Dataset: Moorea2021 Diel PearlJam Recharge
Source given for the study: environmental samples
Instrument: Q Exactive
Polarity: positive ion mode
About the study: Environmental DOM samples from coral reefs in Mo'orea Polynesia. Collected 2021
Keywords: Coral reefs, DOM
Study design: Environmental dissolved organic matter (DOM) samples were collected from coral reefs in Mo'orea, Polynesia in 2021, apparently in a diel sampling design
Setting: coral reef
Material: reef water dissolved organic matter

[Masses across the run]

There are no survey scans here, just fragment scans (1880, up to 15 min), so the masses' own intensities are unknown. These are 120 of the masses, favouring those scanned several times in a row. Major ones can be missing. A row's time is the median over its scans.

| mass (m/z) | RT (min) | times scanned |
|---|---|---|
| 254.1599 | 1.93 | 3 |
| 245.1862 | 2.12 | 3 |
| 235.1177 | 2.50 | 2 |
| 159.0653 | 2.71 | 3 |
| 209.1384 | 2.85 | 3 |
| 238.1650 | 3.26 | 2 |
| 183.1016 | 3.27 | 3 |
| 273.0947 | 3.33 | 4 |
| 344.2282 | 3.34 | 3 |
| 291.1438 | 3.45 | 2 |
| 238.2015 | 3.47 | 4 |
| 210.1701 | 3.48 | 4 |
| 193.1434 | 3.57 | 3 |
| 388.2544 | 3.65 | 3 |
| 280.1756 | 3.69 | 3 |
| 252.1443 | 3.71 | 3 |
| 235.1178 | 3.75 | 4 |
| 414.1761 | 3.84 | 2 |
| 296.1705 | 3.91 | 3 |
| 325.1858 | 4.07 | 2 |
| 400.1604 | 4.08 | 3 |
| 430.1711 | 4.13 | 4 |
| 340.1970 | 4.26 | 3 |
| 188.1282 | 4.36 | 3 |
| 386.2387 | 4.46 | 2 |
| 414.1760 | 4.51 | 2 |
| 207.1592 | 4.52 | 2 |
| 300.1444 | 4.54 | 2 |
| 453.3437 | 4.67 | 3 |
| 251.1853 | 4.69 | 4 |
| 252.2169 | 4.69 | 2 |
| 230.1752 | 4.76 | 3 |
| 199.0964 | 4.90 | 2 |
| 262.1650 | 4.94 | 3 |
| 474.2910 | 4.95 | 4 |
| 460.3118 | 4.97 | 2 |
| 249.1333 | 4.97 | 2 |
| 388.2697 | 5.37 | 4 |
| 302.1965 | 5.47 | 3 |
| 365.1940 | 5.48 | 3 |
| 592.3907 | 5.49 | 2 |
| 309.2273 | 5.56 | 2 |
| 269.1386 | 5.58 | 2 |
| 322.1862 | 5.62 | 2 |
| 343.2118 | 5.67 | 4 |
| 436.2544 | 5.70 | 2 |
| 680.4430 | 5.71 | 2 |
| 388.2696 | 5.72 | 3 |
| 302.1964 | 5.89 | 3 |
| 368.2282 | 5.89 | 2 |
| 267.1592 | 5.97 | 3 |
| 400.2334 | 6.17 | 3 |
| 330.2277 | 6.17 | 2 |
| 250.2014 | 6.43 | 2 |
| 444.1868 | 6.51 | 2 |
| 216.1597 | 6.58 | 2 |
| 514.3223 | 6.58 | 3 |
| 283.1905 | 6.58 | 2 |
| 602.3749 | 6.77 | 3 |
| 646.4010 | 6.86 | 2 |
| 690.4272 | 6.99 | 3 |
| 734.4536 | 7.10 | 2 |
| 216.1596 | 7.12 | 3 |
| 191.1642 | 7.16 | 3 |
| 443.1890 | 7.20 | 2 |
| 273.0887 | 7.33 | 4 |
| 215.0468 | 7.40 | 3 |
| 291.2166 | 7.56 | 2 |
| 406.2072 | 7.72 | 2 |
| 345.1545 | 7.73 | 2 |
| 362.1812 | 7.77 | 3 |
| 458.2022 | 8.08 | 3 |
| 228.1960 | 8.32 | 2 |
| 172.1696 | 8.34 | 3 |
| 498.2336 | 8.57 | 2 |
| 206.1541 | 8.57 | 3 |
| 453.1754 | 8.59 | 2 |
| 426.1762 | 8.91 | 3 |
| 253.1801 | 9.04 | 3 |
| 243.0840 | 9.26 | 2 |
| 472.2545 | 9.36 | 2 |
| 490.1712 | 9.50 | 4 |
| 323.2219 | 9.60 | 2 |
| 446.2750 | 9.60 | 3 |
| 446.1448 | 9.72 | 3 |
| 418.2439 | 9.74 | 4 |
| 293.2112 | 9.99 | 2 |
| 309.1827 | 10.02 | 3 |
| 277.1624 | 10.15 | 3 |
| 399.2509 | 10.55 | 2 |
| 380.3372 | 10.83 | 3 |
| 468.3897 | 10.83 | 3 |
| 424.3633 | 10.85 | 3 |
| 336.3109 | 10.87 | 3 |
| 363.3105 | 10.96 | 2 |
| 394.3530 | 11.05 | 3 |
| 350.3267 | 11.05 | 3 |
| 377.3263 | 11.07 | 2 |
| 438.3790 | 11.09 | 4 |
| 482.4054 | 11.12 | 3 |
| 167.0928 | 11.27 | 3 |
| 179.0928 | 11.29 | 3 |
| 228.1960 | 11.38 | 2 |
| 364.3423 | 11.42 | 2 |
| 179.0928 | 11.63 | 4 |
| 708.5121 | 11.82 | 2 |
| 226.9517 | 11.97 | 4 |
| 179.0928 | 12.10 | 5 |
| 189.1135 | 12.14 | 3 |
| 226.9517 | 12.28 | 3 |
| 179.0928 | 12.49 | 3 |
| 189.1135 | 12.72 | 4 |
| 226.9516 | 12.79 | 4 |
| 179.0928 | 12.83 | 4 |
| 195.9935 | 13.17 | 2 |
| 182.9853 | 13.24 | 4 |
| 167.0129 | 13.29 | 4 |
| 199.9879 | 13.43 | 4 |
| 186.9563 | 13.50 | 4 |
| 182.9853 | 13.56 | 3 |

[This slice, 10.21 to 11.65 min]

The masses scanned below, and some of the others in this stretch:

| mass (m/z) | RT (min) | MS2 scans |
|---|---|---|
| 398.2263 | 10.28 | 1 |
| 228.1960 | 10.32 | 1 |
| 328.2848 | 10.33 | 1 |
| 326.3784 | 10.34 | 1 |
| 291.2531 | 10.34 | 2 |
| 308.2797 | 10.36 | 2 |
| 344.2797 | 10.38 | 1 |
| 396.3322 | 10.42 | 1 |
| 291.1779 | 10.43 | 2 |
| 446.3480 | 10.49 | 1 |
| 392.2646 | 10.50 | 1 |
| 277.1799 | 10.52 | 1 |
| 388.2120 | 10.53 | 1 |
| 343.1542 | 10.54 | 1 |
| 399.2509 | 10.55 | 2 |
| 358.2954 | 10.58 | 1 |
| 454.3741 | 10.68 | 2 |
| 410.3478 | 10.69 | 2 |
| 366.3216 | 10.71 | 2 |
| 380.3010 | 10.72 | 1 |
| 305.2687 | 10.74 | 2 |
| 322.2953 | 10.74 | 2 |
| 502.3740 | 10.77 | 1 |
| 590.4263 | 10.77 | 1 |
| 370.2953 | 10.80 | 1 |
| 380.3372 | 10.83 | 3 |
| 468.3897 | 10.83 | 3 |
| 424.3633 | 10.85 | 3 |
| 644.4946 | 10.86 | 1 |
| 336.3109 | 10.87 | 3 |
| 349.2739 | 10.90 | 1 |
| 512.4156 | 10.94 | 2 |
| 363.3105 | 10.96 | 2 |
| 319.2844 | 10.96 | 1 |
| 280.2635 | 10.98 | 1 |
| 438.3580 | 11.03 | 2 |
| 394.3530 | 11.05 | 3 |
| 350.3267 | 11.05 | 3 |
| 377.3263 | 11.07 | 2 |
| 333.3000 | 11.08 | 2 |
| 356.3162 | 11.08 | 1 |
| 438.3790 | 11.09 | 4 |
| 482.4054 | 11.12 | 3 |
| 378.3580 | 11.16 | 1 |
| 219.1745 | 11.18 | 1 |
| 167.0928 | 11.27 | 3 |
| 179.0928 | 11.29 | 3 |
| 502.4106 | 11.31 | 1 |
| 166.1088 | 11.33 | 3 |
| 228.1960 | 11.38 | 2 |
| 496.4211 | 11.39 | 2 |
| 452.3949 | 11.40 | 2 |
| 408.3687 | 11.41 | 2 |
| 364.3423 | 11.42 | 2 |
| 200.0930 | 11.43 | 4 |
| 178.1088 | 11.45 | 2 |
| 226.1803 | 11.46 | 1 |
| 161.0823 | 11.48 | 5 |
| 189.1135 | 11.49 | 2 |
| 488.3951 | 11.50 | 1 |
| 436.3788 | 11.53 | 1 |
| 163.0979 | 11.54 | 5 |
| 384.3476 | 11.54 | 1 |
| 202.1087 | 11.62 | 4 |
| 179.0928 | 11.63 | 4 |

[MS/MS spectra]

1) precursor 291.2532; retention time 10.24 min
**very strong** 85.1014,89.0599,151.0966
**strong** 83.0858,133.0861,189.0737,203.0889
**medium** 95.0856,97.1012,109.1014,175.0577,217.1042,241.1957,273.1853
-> Best ion formula, uncertain: C16H35O4+. A better scan would help confirm this. (p = 0.72).
Peaks:
  83.0858 C6H11+
  85.1014 C6H13+
  95.0856 C7H11+
  97.1012 C7H13+
  109.1014 C8H13+
  151.0966 C6H15O4+

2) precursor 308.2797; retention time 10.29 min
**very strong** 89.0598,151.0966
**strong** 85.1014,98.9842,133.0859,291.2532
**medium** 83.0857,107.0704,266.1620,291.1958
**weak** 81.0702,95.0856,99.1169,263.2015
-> [M+NH4]+ of C16H34O4; a weak lead is 2-[2-(2-decoxyethoxy)ethoxy]ethanol, CCCCCCCCCCOCCOCCOCCO or something close to it. (p = 0.54). Class: Organooxygen compounds.
Peaks:
  83.0857 C6H11+
  85.1014 C6H13+
  107.0704 C4H11O3+
  151.0966 C6H15O4+
  291.2532 C16H35O4+ (NH3 lost)

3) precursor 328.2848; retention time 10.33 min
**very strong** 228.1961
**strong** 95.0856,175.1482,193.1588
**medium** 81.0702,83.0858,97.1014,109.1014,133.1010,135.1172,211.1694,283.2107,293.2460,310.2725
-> Ion formula C19H38NO3+; adduct and structure open. A better scan would help confirm this. (p = 0.94).
Peaks:
  81.0702 C6H9+
  83.0858 C6H11+
  95.0856 C7H11+
  97.1014 C7H13+
  109.1014 C8H13+
  133.1010 C10H13+
  135.1172 C10H15+
  175.1482 C13H19+
  211.1694 C13H23O2+
  228.1961 C13H26NO2+

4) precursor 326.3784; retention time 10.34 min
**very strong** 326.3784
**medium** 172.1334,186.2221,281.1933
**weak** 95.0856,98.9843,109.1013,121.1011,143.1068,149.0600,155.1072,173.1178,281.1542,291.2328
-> Best ion formula, uncertain: C22H48N+. This spectrum alone may not be enough to confirm it.

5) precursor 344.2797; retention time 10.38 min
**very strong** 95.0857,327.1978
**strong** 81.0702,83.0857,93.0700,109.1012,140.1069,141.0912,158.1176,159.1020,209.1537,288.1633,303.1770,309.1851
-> Ion formula C19H38NO4+; adduct and structure open. A better scan would help confirm this. (p = 0.97).
Peaks:
  81.0702 C6H9+
  83.0857 C6H11+
  93.0700 C7H9+
  95.0857 C7H11+
  109.1012 C8H13+
  141.0912 C8H13O2+
  158.1176 C8H16NO2+
  159.1020 C8H15O3+

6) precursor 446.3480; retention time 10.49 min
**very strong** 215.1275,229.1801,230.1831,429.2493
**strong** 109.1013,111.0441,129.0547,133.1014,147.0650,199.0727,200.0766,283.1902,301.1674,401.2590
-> Ion C24H48NO6+, likely [M+NH4]+ of C24H44O6; structure open. (p = 0.77).
Peaks:
  109.1013 C8H13+
  111.0441 C6H7O2+
  129.0547 C6H9O3+
  133.1014 C10H13+
  147.0650 C6H11O4+
  215.1275 C11H19O4+
  229.1801 C13H25O3+

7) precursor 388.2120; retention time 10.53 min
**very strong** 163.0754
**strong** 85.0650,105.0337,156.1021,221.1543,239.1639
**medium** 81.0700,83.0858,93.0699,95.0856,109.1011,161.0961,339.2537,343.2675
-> Ion formula C22H30NO5+; adduct and structure open. (p = 0.95).
Peaks:
  81.0700 C6H9+
  83.0858 C6H11+
  85.0650 C5H9O+
  93.0699 C7H9+
  95.0856 C7H11+
  105.0337 C7H5O+
  109.1011 C8H13+
  156.1021 C8H14NO2+
  161.0961 C11H13O+
  163.0754 C10H11O2+
  221.1543 C14H21O2+
  239.1639 C14H23O3+

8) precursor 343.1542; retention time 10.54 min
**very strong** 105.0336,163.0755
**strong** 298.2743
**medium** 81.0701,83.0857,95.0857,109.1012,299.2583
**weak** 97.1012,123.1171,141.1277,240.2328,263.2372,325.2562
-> Ion formula C20H23O5+; adduct and structure open. (p = 0.99).
Peaks:
  81.0701 C6H9+
  83.0857 C6H11+
  95.0857 C7H11+
  105.0336 C7H5O+
  109.1012 C8H13+
  163.0755 C10H11O2+

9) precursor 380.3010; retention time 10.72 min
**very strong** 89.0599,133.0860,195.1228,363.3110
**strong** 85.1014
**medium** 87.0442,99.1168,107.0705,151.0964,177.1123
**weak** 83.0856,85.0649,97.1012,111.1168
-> Ion C19H42NO6+, likely [M+NH4]+ of C19H38O6; structure open. (p = 0.94). Class: Carboxylic acids and derivatives.
Peaks:
  85.1014 C6H13+
  87.0442 C4H7O2+
  89.0599 C4H9O2+
  99.1168 C7H15+
  107.0705 C4H11O3+
  133.0860 C6H13O3+
  151.0964 C6H15O4+
  177.1123 C8H17O4+
  195.1228 C8H19O5+
Candidates for C19H38O6 [M+NH4]+, with the chance of each:
  2-[2-[2-(2-undecoxyethoxy)ethoxy]ethoxy]acetic acid, CCCCCCCCCCCOCCOCCOCCOCC(=O)O: 0.11
  something else: 0.89

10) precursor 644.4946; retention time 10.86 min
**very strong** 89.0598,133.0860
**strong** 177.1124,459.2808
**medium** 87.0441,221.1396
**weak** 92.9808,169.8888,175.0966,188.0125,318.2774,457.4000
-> Ion C32H70NO11+, likely [M+NH4]+ of C32H66O11; structure open. (p = 0.89). Class: Organooxygen compounds.
Peaks:
  87.0441 C4H7O2+
  89.0598 C4H9O2+
  133.0860 C6H13O3+
  177.1124 C8H17O4+
  459.2808 C20H43O11+
Candidates for C32H66O11 [M+NH4]+, with the chance of each:
  CCCCCCCCCCCCOCCOCCOCCOCCOCCOCCOCCOCCOCCOCCO: 0.37
  CC(C)CC(C)CC(CC(C)C)OCCOCCOCCOCCOCCOCCOCCOCCOCCOCCO: 0.06
  CCCCCCCCCCC(C)OCCOCCOCCOCCOCCOCCOCCOCCOCCOCCO (in silico): 0.04
  something else: 0.53

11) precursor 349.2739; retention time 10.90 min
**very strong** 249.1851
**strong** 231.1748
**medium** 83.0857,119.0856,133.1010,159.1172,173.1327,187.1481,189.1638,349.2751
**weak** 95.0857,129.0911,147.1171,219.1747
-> Ion formula C22H37O3+; adduct and structure open. (p = 1.00).
Peaks:
  83.0857 C6H11+
  119.0856 C9H11+
  133.1010 C10H13+
  159.1172 C12H15+
  173.1327 C13H17+
  187.1481 C14H19+
  189.1638 C14H21+
  231.1748 C16H23O+
  249.1851 C16H25O2+
  349.2751 precursor

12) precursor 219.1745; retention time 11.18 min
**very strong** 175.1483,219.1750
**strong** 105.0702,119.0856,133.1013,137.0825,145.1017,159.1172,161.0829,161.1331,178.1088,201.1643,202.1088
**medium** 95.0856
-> Ion formula C15H23O+; adduct and structure open. (p = 1.00).
Peaks:
  95.0856 C7H11+
  105.0702 C8H9+
  119.0856 C9H11+
  133.1013 C10H13+ (C5H10O lost)
  145.1017 C11H13+ (C4H10O lost)
  159.1172 C12H15+ (C3H8O lost)
  161.1331 C12H17+ (C3H6O lost)
  175.1483 C13H19+ (C2H4O lost)
  201.1643 C15H21+ (H2O lost)
  219.1750 precursor

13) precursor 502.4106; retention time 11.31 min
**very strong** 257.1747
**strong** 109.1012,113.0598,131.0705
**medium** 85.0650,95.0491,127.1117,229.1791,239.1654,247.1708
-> Ion C28H56NO6+, likely [M+NH4]+ of C28H52O6; structure open. (p = 0.93).
Peaks:
  85.0650 C5H9O+
  95.0491 C6H7O+
  109.1012 C8H13+
  113.0598 C6H9O2+
  127.1117 C8H15O+
  131.0705 C6H11O3+
  229.1791 C13H25O3+
  239.1654 C14H23O3+
  257.1747 C14H25O4+

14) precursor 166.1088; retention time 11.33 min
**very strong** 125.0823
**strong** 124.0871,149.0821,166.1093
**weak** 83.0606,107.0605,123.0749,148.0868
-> Ion formula C7H12N5+; adduct and structure open. (p = 1.00).
Peaks:
  124.0871 C6H10N3+ (CH2N2 lost)
  125.0823 C5H9N4+ (C2H3N lost)
  149.0821 C7H9N4+ (NH3 lost)
  166.1093 precursor

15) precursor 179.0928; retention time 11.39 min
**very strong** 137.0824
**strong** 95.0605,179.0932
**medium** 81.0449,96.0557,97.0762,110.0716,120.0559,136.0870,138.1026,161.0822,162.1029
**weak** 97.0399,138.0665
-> Ion formula C8H11N4O+; adduct and structure open. (p = 1.00).
Peaks:
  81.0449 C4H5N2+ (C4H6N2O lost)
  95.0605 C5H7N2+ (C3H4N2O lost)
  96.0557 C4H6N3+ (C4H5NO lost)
  97.0762 C5H9N2+ (C3H2N2O lost)
  110.0716 C5H8N3+ (C3H3NO lost)
  120.0559 C6H6N3+ (C2H5NO lost)
  136.0870 C7H10N3+ (HNCO lost)
  137.0824 C6H9N4+ (C2H2O lost)
  161.0822 C8H9N4+ (H2O lost)
  179.0932 precursor

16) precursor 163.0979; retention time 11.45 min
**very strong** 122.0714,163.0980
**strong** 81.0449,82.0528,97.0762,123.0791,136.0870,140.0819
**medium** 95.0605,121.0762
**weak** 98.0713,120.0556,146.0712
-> Ion formula C8H11N4+; adduct and structure open. (p = 1.00).
Peaks:
  81.0449 C4H5N2+ (C4H6N2 lost)
  95.0605 C5H7N2+ (C3H4N2 lost)
  97.0762 C5H9N2+ (C3H2N2 lost)
  121.0762 C7H9N2+ (CH2N2 lost)
  122.0714 C6H8N3+ (C2H3N lost)
  123.0791 C6H9N3+•
  136.0870 C7H10N3+ (HCN lost)
  163.0980 precursor

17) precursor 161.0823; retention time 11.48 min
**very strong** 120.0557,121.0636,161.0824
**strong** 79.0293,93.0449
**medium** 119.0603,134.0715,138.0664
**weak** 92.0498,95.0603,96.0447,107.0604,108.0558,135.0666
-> Ion formula C8H9N4+; adduct and structure open. (p = 1.00).
Peaks:
  79.0293 C4H3N2+ (C4H6N2 lost)
  93.0449 C5H5N2+ (C3H4N2 lost)
  95.0603 C5H7N2+ (C3H2N2 lost)
  107.0604 C6H7N2+ (C2H2N2 lost)
  119.0603 C7H7N2+ (CH2N2 lost)
  120.0557 C6H6N3+ (C2H3N lost)
  121.0636 C6H7N3+•
  134.0715 C7H8N3+ (HCN lost)
  161.0824 precursor

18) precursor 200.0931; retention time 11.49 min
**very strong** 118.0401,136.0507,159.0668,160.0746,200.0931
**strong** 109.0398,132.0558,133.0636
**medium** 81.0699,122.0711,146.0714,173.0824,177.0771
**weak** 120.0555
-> Ion formula C10H10N5+; adduct and structure open. (p = 0.93).
Peaks:
  118.0401 C6H4N3+ (C4H6N2 lost)
  122.0711 C6H8N3+ (C4H2N2 lost)
  132.0558 C7H6N3+ (C3H4N2 lost)
  133.0636 C7H7N3+•
  146.0714 C8H8N3+ (C2H2N2 lost)
  159.0668 C8H7N4+ (C2H3N lost)
  160.0746 C8H8N4+•
  173.0824 C9H9N4+ (HCN lost)
  200.0931 precursor

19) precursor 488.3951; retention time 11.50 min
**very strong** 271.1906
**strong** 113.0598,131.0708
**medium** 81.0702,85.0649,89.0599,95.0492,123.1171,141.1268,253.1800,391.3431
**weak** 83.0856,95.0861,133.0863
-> Ion formula C27H54NO6+; adduct and structure open. (p = 0.97). Class: Fatty Acyls.
Peaks:
  81.0702 C6H9+
  85.0649 C5H9O+
  95.0492 C6H7O+
  113.0598 C6H9O2+
  123.1171 C9H15+
  131.0708 C6H11O3+
  141.1268 C9H17O+
  253.1800 C15H25O3+
  271.1906 C15H27O4+
  391.3431 C22H47O5+ (C5H7NO lost)

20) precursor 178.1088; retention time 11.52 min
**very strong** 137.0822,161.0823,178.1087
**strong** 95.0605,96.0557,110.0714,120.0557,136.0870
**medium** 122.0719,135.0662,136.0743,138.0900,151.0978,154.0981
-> Ion formula C8H12N5+; adduct and structure open. (p = 1.00).
Peaks:
  95.0605 C5H7N2+ (C3H5N3 lost)
  96.0557 C4H6N3+ (C4H6N2 lost)
  110.0714 C5H8N3+ (C3H4N2 lost)
  120.0557 C6H6N3+ (C2H6N2 lost)
  122.0719 C6H8N3+ (C2H4N2 lost)
  135.0662 C6H7N4+ (C2H5N lost)
  136.0870 C7H10N3+ (CH2N2 lost)
  137.0822 C6H9N4+ (C2H3N lost)
  151.0978 C7H11N4+ (HCN lost)
  161.0823 C8H9N4+ (NH3 lost)
  178.1087 precursor

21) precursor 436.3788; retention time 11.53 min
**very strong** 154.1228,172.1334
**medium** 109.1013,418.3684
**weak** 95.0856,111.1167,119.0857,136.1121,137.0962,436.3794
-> Ion C27H50NO3+, likely [M+H]+ of C27H49NO3; structure open. (p = 0.93).
Peaks:
  109.1013 C8H13+
  154.1228 C9H16NO+
  172.1334 C9H18NO2+
  418.3684 C27H48NO2+ (H2O lost)
  436.3794 precursor

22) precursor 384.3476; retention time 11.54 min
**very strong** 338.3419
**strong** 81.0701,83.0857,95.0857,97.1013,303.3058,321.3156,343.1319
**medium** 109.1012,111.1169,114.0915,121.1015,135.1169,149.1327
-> Ion C23H46NO3+, likely [M+H]+ of C23H45NO3; structure open. (p = 0.97).
Peaks:
  81.0701 C6H9+
  83.0857 C6H11+
  95.0857 C7H11+
  97.1013 C7H13+
  109.1012 C8H13+
  111.1169 C8H15+
  114.0915 C6H12NO+
  121.1015 C9H13+
  135.1169 C10H15+
  149.1327 C11H17+
  303.3058 C22H39+
  321.3156 C22H41O+ (CH5NO2 lost)
  338.3419 C22H44NO+ (CH2O2 lost)
Candidates for C23H45NO3 [M+H]+, with the chance of each:
  23-amino-23-oxotricosanoic acid, NC(=O)CCCCCCCCCCCCCCCCCCCCCC(=O)O: 0.14
  something else: 0.86

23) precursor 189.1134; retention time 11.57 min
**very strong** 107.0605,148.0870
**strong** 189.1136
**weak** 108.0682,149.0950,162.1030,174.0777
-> Ion formula C10H13N4+; adduct and structure open. (p = 0.99).
Peaks:
  107.0605 C6H7N2+ (C4H6N2 lost)
  148.0870 C8H10N3+ (C2H3N lost)
  189.1136 precursor

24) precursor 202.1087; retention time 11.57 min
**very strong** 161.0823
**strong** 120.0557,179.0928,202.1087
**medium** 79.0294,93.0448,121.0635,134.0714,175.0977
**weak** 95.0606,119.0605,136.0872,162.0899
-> Ion formula C10H12N5+; adduct and structure open. (p = 0.99).
Peaks:
  79.0294 C4H3N2+
  93.0448 C5H5N2+
  120.0557 C6H6N3+ (C4H6N2 lost)
  134.0714 C7H8N3+ (C3H4N2 lost)
  161.0823 C8H9N4+ (C2H3N lost)
  175.0977 C9H11N4+ (HCN lost)
  202.1087 precursor

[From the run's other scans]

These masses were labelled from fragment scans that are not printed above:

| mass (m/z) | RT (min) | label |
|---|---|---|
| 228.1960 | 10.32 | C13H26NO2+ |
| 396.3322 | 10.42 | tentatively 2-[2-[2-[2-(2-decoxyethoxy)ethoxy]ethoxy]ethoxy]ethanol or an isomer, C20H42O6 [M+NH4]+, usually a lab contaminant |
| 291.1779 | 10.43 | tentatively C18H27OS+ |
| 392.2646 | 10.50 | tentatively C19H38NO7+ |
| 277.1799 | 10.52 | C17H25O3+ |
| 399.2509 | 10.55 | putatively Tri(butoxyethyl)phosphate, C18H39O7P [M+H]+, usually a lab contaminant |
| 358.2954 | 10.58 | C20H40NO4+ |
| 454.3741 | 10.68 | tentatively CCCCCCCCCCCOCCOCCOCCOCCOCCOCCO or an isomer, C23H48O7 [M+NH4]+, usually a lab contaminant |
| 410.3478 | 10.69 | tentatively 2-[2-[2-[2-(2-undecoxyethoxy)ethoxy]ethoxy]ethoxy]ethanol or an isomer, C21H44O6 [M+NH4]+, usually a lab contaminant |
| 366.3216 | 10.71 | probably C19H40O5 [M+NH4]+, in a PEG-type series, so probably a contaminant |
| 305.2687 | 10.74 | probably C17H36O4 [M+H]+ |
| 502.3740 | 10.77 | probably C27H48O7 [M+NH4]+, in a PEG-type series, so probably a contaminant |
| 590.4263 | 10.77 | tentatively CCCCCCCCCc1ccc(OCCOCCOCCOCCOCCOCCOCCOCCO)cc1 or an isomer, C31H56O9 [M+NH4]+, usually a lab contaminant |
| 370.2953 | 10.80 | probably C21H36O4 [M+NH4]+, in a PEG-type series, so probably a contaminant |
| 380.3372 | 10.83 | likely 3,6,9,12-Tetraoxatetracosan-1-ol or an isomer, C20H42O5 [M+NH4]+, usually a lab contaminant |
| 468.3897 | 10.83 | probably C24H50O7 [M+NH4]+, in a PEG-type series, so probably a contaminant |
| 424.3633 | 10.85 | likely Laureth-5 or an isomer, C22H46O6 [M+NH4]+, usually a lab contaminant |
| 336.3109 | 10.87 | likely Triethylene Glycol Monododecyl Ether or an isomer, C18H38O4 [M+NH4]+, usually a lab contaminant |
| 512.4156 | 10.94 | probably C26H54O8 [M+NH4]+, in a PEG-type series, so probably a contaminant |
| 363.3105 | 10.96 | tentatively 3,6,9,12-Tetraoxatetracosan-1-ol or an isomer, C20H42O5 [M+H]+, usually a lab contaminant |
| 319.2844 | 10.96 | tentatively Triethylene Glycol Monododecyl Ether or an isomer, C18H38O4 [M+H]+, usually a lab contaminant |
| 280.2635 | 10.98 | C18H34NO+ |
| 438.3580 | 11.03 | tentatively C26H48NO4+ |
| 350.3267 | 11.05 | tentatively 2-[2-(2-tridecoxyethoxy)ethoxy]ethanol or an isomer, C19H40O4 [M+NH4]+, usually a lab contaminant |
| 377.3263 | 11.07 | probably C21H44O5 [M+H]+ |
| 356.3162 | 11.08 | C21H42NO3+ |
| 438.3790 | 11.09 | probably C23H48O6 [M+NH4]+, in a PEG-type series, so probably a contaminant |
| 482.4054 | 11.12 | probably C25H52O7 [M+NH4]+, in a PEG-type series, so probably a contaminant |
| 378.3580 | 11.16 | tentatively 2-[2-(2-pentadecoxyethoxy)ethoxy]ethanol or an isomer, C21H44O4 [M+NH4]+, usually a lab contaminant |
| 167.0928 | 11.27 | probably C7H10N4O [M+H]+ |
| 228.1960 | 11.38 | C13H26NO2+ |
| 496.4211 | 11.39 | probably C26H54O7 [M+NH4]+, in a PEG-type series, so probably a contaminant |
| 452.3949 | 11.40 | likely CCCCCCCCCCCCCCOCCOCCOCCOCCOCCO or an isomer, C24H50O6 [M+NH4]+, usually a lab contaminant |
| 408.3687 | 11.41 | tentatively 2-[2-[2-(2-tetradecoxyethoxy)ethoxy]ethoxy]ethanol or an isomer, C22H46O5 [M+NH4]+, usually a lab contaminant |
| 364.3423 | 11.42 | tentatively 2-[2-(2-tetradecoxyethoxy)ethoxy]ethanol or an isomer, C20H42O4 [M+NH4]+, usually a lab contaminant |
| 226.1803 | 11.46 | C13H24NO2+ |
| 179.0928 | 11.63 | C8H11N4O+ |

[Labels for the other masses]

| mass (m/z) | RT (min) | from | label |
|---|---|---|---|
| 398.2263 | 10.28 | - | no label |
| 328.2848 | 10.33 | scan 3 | probably C19H38NO3+ |
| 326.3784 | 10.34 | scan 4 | tentatively C22H48N+ |
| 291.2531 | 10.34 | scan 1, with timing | probably [M+H]+ of the molecule that gives 308.2797 (tentatively 2-[2-(2-decoxyethoxy)ethoxy]ethanol or an isomer), usually a lab contaminant |
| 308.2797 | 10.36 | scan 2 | tentatively 2-[2-(2-decoxyethoxy)ethoxy]ethanol or an isomer, C16H34O4 [M+NH4]+, usually a lab contaminant |
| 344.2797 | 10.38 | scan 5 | probably C19H38NO4+ |
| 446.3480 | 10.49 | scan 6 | probably C24H44O6 [M+NH4]+ |
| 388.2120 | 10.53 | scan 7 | C22H30NO5+ |
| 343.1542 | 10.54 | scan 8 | C20H23O5+ |
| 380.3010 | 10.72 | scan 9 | probably C19H38O6 [M+NH4]+ |
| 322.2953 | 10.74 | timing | probably [M+NH4]+ of the molecule that gives 305.2687 (C17H36O4) |
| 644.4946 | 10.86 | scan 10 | probably C32H66O11 [M+NH4]+, in a PEG-type series, so probably a contaminant |
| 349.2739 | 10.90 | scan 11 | C22H37O3+ |
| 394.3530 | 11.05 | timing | probably [M+NH4]+ of the molecule that gives 377.3263 (C21H44O5) |
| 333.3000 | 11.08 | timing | probably [M+H]+ of the molecule that gives 350.3267 (tentatively 2-[2-(2-tridecoxyethoxy)ethoxy]ethanol or an isomer), usually a lab contaminant |
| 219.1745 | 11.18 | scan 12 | C15H23O+ |
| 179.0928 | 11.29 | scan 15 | C8H11N4O+ |
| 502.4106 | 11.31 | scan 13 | probably C28H52O6 [M+NH4]+ |
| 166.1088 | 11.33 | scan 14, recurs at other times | C7H12N5+ (perhaps background, or a peak's tail) |
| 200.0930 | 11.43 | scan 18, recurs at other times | C10H10N5+ (perhaps background, or a peak's tail) |
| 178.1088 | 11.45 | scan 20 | C8H12N5+ |
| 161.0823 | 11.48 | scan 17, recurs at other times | C8H9N4+ (perhaps background, or a peak's tail) |
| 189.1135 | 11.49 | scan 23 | C10H13N4+ |
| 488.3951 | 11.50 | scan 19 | C27H54NO6+ |
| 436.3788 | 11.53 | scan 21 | probably C27H49NO3 [M+H]+ |
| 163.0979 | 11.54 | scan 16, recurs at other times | C8H11N4+ (perhaps background, or a peak's tail) |
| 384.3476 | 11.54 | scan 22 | probably C23H45NO3 [M+H]+ |
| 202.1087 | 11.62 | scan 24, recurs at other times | C10H12N5+ (perhaps background, or a peak's tail) |

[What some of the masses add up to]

- At 10.36 min, 2 masses probably come from one molecule, tentatively 2-[2-(2-decoxyethoxy)ethoxy]ethanol or an isomer (C16H34O4), usually a lab contaminant: 308.2797 [M+NH4]+ and 291.2531 [M+H]+.
- At 10.74 min, 2 masses probably come from one molecule, C17H36O4: 305.2687 [M+H]+ and 322.2953 [M+NH4]+.
- At 11.05 min, 2 masses probably come from one molecule, tentatively 2-[2-(2-tridecoxyethoxy)ethoxy]ethanol or an isomer (C19H40O4), usually a lab contaminant: 350.3267 [M+NH4]+ and 333.3000 [M+H]+.
- At 11.07 min, 2 masses probably come from one molecule, C21H44O5: 377.3263 [M+H]+ and 394.3530 [M+NH4]+.